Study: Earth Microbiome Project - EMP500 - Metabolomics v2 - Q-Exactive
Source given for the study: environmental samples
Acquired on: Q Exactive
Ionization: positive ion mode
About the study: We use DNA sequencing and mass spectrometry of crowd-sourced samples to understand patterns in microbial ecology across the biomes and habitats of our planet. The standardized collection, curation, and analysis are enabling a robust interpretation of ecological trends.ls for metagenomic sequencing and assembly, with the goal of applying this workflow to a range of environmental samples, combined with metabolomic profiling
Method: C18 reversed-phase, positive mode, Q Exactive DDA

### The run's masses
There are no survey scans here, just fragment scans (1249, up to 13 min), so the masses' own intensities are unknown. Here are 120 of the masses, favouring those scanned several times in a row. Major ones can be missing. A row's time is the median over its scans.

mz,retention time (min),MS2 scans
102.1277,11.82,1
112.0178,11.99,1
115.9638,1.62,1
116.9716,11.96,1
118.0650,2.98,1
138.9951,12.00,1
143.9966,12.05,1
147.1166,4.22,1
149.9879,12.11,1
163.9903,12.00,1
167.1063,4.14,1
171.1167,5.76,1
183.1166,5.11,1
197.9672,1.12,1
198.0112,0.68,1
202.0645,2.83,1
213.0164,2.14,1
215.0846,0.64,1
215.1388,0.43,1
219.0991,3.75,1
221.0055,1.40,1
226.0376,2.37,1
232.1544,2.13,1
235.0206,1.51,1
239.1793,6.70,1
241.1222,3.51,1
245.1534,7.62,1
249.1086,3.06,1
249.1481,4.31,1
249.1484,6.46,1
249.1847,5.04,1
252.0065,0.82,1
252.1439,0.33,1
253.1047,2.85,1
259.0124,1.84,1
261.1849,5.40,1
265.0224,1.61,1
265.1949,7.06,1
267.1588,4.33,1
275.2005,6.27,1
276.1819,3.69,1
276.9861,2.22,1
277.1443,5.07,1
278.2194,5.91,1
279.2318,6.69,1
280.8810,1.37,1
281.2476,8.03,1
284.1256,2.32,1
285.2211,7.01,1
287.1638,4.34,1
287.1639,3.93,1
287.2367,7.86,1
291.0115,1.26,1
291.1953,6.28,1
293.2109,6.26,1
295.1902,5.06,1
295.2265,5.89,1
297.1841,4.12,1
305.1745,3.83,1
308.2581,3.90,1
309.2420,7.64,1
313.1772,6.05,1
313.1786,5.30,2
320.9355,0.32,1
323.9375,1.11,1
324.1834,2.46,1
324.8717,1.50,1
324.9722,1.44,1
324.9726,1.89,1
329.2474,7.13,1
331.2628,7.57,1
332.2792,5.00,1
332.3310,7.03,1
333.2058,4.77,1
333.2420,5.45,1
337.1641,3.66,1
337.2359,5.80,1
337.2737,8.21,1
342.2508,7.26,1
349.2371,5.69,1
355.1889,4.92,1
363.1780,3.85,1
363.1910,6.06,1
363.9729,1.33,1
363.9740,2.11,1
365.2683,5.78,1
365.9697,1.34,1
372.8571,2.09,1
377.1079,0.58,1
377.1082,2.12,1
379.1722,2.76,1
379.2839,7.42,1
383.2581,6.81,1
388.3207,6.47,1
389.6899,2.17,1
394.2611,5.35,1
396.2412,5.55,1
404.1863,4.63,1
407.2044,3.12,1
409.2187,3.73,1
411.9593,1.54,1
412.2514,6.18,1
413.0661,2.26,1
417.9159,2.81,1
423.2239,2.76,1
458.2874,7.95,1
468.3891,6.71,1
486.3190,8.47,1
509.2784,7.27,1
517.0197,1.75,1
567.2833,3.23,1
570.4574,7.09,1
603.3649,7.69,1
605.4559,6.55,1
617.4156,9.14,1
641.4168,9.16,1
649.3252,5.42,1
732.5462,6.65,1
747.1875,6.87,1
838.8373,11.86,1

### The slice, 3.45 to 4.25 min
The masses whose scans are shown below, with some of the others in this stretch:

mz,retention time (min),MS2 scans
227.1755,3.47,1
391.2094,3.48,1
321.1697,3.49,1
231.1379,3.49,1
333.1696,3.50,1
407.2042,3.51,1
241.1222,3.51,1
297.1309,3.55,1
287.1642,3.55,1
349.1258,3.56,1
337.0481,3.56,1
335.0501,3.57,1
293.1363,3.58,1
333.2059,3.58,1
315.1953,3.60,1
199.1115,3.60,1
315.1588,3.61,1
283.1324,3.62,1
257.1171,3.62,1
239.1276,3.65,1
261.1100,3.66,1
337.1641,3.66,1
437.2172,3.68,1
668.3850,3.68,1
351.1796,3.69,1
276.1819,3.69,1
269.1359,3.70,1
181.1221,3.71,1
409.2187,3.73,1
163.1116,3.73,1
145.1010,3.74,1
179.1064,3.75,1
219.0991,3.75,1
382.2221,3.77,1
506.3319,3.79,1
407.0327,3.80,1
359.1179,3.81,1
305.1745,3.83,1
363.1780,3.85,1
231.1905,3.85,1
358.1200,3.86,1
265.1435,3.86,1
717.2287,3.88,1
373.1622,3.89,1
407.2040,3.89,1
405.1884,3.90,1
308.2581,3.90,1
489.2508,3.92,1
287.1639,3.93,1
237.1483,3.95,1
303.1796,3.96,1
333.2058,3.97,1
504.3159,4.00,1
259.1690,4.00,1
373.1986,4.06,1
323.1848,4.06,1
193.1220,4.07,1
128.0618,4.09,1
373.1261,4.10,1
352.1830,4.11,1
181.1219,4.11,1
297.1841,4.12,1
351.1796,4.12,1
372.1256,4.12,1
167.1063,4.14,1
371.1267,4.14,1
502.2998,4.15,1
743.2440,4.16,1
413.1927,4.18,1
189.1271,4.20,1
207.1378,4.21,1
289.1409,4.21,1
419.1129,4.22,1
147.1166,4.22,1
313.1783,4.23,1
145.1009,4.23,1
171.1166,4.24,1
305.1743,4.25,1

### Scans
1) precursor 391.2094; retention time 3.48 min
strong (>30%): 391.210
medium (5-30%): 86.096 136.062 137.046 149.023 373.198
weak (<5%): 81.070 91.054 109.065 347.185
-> Losses from the precursor: H2O to 373.198. Fragments with one fitting formula: 137.046 C5H5N4O+, 136.062 C5H6N5+, 109.065 C7H9O+, 91.054 C7H7+, 86.096 C5H12N+. Tentative formulas, best first: C18H27N6O4+, score 0.35. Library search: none.

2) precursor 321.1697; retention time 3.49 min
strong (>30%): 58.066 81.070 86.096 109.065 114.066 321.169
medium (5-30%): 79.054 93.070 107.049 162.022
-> Fragments with one fitting formula: 114.066 C4H8N3O+, 109.065 C7H9O+, 86.096 C5H12N+, 81.070 C6H9+, 58.066 C3H8N+. No formula scored well. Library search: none.

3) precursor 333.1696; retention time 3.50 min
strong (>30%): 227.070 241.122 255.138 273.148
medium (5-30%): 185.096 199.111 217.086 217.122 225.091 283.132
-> Losses from the precursor: C2H4O2 to 273.148. Assigned ions: 283.132 C18H19O3+, 273.148 C17H21O3+, 255.138 C17H19O2+, 241.122 C16H17O2+, 199.111 C14H15O+, 185.096 C13H13O+. Composition C19H25O5+; not identified further. (p = 0.92)

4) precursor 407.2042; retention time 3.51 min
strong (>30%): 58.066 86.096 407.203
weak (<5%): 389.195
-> Tentative formulas, best first: C21H26F3N4O+, score 0.69. If right, neutral C21H25F3N4O, [M+H]+. If C21H26F3N4O+: fragments: 389.195 C21H24F3N4+, 86.096 C5H12N+, 58.066 C3H8N+. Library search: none.

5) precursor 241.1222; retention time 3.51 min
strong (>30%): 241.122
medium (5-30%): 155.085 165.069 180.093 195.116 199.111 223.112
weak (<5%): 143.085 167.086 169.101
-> Fragment formulas: 223.112 C16H15O+, 199.111 C14H15O+, 195.116 C15H15+. Composition C16H17O2+; not identified further. (p = 0.99)

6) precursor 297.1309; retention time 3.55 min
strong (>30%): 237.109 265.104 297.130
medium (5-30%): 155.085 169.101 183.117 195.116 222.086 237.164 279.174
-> Losses from the precursor: CH4O to 265.104, C2H4O2 to 237.109. Fragments with one fitting formula: 169.101 C13H13+, 155.085 C12H11+. No formula scored well. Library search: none.

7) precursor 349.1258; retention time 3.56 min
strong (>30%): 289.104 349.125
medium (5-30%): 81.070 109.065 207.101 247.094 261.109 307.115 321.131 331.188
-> Ion C16H22NaO7+, likely [M+Na]+ of C16H22O7; structure open. (p = 0.94)

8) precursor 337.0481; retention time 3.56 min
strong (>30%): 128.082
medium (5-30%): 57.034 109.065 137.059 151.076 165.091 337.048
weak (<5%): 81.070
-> Fragments with one fitting formula: 151.076 C9H11O2+, 137.059 C8H9O2+, 128.082 C5H10N3O+, 109.065 C7H9O+, 57.034 C3H5O+. No formula scored well. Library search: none.

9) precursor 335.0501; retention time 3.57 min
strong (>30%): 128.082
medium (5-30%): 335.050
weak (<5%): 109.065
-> Ion C14H16BrN4O+, likely [M+H]+ of C14H15BrN4O; structure open. A better scan would help confirm this. (p = 0.75).
Candidates for C14H15BrN4O [M+H]+, with the chance of each:
- 12% CN1C(=N)N(C)C(Cc2c[nH]c3cc(Br)ccc23)C1=O
- 10% CN=C1NC(Cc2c[nH]c3cc(Br)ccc23)C(=O)N1C
- 78% other

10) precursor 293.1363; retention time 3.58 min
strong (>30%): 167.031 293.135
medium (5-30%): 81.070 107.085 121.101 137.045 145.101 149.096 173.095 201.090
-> Ion formula probably C14H22NaO5+. Another ion of the same compound would help confirm this. (p = 0.87)

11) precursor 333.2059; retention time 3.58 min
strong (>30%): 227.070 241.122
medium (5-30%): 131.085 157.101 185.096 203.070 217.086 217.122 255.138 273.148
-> Peaks explained: 273.148 C17H21O3+, 255.138 C17H19O2+, 185.096 C13H13O+. Ion formula probably C20H29O4+. (p = 0.84)

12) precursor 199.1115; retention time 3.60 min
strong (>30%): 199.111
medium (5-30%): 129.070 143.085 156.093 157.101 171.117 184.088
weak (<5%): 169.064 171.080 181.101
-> Fragment formulas: 171.117 C13H15+, 157.101 C12H13+, 143.085 C11H11+. Composition C14H15O+; not identified further. (p = 1.00)

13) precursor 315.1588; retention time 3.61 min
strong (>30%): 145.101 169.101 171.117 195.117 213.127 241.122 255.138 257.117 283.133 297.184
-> Fragment formulas: 283.133 C18H19O3+, 241.122 C16H17O2+. Composition C19H23O4+; not identified further. (p = 0.99)

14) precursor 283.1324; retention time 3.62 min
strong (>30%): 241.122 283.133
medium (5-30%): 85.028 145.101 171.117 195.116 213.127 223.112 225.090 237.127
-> Fragments: 241.122 C16H17O2+, 225.090 C15H13O2+, 171.117 C13H15+. Composition C18H19O3+; not identified further. (p = 0.99)

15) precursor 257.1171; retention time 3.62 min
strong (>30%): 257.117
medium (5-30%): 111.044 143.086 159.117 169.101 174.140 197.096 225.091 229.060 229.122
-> Fragments: 169.101 C13H13+, 111.044 C6H7O2+. Composition C16H17O3+; not identified further. (p = 1.00)

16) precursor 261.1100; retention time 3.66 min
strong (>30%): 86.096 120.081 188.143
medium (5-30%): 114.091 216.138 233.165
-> Fragments with one fitting formula: 120.081 C8H10N+, 114.091 C6H12NO+, 86.096 C5H12N+. No formula scored well. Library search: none.

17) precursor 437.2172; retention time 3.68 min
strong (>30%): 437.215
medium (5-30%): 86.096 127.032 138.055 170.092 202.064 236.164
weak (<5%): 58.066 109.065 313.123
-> Fragments with one fitting formula: 170.092 C7H12N3O2+, 138.055 C7H8NO2+, 109.065 C7H9O+, 86.096 C5H12N+, 58.066 C3H8N+. No formula scored well. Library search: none.

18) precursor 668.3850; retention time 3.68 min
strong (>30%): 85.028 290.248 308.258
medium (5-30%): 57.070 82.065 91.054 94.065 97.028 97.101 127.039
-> Assigned ions: 308.258 C19H34NO2+, 290.248 C19H32NO+, 85.028 C4H5O2+, 82.065 C5H8N+. Ion C31H58NO14+, likely [M+H]+ of C31H57NO14; structure open. (p = 0.83)

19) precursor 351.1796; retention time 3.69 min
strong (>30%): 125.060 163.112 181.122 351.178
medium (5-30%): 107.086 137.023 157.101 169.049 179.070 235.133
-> Fragment formulas: 181.122 C11H17O2+, 169.049 C8H9O4+, 163.112 C11H15O+, 137.023 C7H5O3+, 125.060 C7H9O2+, 107.086 C8H11+. Ion formula probably C19H27O6+. (p = 0.85)

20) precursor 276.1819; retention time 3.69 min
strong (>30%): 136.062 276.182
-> Ion formula probably C14H22N5O+. (p = 0.63). Likely class: Imidazopyrimidines.
Candidates for C14H21N5O [M+H]+, with the chance of each:
- 17% 3-(6-aminopurin-9-yl)non-5-en-2-ol, CCCC=CCC(C(C)O)n1cnc2c(N)ncnc21
- 83% other

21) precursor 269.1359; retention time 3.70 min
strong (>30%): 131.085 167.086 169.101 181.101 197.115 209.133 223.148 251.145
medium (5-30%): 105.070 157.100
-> Fragments with one fitting formula: 169.101 C13H13+, 167.086 C13H11+, 131.085 C10H11+, 105.070 C8H9+. No formula scored well. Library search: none.

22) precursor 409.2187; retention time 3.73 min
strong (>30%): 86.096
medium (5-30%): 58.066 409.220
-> Fragments with one fitting formula: 86.096 C5H12N+, 58.066 C3H8N+. No formula scored well. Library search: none.

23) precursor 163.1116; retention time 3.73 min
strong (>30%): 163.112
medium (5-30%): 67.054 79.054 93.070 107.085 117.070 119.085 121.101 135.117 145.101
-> Assigned ions: 135.117 C10H15+, 121.101 C9H13+, 119.085 C9H11+, 107.085 C8H11+, 93.070 C7H9+, 79.054 C6H7+. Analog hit: 3-(2-methylpropyl)-3a,4,5,6-tetrahydro-2-benzofuran-1(3h)-one | CC(C)CC1OC(=O)C2=CCCCC21 | [M+H-H2O]+ | delta -14.0157 | -CH2. (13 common, 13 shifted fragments) Ion formula C11H15O+. The formula is firmer than the structure.

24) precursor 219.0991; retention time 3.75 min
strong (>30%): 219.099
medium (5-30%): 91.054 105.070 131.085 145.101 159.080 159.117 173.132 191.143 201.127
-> Ion formula probably C11H16NaO3+. Another ion of the same compound would help confirm this. (p = 0.85)

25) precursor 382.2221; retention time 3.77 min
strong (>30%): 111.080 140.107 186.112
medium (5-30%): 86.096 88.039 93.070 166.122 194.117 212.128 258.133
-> Fragments: 186.112 C9H16NO3+, 140.107 C8H14NO+. Composition C20H32NO6+; not identified further. (p = 0.95)

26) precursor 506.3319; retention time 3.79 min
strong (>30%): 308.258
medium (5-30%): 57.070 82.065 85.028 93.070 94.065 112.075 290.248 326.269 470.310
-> Fragment formulas: 470.310 C25H44NO7+, 308.258 C19H34NO2+, 82.065 C5H8N+. Ion C25H48NO9+, likely [M+H]+ of C25H47NO9; structure open. (p = 0.90)

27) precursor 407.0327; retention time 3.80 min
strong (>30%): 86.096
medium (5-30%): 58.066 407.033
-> Assigned ions: 86.096 C5H12N+, 58.066 C3H8N+. Ion C15H25Br2N2O+, likely [M+H]+ of C15H24Br2N2O; structure open. (p = 0.79).
Candidates for C15H24Br2N2O [M+H]+, with the chance of each:
- 46% Aplysamine-1, CN(C)CCCOc1c(Br)cc(CCN(C)C)cc1Br
- 54% other

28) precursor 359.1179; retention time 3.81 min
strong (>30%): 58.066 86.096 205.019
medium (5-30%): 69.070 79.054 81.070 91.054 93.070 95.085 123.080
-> Fragments with one fitting formula: 91.054 C7H7+, 86.096 C5H12N+, 81.070 C6H9+, 79.054 C6H7+, 58.066 C3H8N+. Tentative formulas, best first: C17H19N4O3S+, score 0.09. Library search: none.

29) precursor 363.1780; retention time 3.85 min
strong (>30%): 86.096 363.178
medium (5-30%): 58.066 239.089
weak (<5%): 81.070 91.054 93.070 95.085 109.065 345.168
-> Losses from the precursor: H2O to 345.168. Fragments with one fitting formula: 109.065 C7H9O+, 93.070 C7H9+, 91.054 C7H7+, 86.096 C5H12N+, 58.066 C3H8N+. No formula scored well. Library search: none.

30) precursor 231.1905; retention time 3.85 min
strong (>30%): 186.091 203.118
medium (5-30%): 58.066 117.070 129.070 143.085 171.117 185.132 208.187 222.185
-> Fragments with one fitting formula: 58.066 C3H8N+. No formula scored well. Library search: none.

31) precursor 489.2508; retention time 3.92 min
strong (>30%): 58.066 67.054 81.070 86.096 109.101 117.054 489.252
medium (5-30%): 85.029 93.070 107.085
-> Fragments with one fitting formula: 117.054 C5H9O3+, 86.096 C5H12N+, 81.070 C6H9+, 67.054 C5H7+, 58.066 C3H8N+. No formula scored well. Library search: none.

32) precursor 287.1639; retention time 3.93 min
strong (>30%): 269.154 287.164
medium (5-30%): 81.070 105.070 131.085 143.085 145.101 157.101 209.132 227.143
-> Level 3: related to the [M+H]+ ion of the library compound, CCCCC=CC=CC1=C(C=CCCCCC(=O)O)CCC1=O, with -C2H6 (-30.0470 Da). (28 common, 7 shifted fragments) Likely C18H22O3, observed as [M+H]+. Treat the relationship as a lead only.

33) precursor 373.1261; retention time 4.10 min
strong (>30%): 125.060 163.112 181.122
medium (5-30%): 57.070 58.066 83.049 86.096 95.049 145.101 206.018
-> Fragments with one fitting formula: 163.112 C11H15O+, 125.060 C7H9O2+, 86.096 C5H12N+, 83.049 C5H7O+, 57.070 C4H9+. No formula scored well. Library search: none.

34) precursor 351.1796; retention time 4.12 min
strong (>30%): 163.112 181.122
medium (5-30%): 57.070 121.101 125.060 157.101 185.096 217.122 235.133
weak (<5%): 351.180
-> Ion formula probably C19H27O6+. (p = 0.82).
Candidates for C19H26O6 [M+H]+, with the chance of each:
- 24% CC(=CC=C(O)C(=O)O)C(=O)CCC1C(=O)CCC2(C)C(O)CCC12
- 76% other

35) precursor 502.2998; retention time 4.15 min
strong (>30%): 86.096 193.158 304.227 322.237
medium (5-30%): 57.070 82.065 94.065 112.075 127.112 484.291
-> Assigned ions: 322.237 C19H32NO3+, 304.227 C19H30NO2+, 193.158 C13H21O+, 86.096 C5H12N+. Ion C25H44NO9+, likely [M+H]+ of C25H43NO9; structure open. (p = 0.92)

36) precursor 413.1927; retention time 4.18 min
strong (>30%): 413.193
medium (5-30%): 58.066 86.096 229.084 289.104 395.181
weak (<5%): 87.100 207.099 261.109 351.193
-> Losses from the precursor: H2O to 395.181. Fragments with one fitting formula: 86.096 C5H12N+, 58.066 C3H8N+. No formula scored well. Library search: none.

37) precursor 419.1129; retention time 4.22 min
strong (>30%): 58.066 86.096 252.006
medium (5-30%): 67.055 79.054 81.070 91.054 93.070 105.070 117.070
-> Fragments with one fitting formula: 105.070 C8H9+, 91.054 C7H7+, 86.096 C5H12N+, 67.055 C5H7+, 58.066 C3H8N+. No formula scored well. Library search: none.

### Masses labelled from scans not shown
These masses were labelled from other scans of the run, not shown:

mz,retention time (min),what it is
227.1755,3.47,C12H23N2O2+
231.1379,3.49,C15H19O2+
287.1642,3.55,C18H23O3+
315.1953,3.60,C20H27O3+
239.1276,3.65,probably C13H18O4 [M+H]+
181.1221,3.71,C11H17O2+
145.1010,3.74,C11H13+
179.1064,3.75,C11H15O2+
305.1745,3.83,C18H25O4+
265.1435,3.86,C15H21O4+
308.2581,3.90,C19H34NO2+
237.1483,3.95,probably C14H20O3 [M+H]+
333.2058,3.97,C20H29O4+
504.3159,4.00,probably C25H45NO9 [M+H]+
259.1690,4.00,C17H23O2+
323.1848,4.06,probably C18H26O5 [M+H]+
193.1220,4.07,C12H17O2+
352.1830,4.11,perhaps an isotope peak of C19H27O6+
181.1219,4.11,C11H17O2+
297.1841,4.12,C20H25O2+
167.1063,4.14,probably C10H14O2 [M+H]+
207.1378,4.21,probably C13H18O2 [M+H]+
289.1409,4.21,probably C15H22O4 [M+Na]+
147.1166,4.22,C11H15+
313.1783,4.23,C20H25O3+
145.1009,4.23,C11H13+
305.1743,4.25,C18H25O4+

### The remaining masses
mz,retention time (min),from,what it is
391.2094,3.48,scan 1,no label
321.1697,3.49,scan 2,no label
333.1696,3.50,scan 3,C19H25O5+
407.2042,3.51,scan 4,no label
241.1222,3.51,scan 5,C16H17O2+
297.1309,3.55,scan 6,no label
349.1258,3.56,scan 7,probably C16H22O7 [M+Na]+
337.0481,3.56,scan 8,no label
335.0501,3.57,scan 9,probably C14H15BrN4O [M+H]+
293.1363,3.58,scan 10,tentatively C14H22NaO5+
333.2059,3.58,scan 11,tentatively C20H29O4+
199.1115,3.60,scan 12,C14H15O+
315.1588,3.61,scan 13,C19H23O4+
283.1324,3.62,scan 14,C18H19O3+
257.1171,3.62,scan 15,C16H17O3+
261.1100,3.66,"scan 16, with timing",probably [M+Na]+ of the molecule that gives 239.1276 (C13H18O4)
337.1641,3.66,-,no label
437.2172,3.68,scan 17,no label
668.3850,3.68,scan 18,probably C31H57NO14 [M+H]+
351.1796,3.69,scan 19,tentatively C19H27O6+
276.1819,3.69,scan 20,tentatively C14H22N5O+
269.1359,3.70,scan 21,no label
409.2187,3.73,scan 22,no label
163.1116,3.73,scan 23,C11H15O+
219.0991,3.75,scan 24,tentatively C11H16NaO3+
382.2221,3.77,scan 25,C20H32NO6+
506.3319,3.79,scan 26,probably C25H47NO9 [M+H]+
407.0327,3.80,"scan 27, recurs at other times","probably C15H24Br2N2O [M+H]+ (perhaps background, or a peak's tail)"
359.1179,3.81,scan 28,no label
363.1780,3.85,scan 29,no label
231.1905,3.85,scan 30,no label
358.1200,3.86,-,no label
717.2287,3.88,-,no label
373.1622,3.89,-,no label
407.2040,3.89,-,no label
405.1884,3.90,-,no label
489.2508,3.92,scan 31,no label
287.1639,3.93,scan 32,probably C18H22O3 [M+H]+
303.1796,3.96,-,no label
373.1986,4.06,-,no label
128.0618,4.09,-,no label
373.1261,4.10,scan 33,no label
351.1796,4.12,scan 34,tentatively C19H27O6+
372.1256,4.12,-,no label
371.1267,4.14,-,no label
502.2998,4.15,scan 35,probably C25H43NO9 [M+H]+
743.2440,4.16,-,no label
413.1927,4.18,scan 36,no label
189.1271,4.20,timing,probably [M+H-H2O]+ of the molecule that gives 207.1378 (C13H18O2)
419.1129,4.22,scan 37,no label
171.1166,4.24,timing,probably [M+H-2H2O]+ of the molecule that gives 207.1378 (C13H18O2)

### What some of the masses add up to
- At 3.65 min, 2 masses probably come from one molecule, C13H18O4: 239.1276 [M+H]+ and 261.1100 [M+Na]+.
- At 4.21 min, 3 masses probably come from one molecule, C13H18O2: 207.1378 [M+H]+, 189.1271 [M+H-H2O]+ and 171.1166 [M+H-2H2O]+.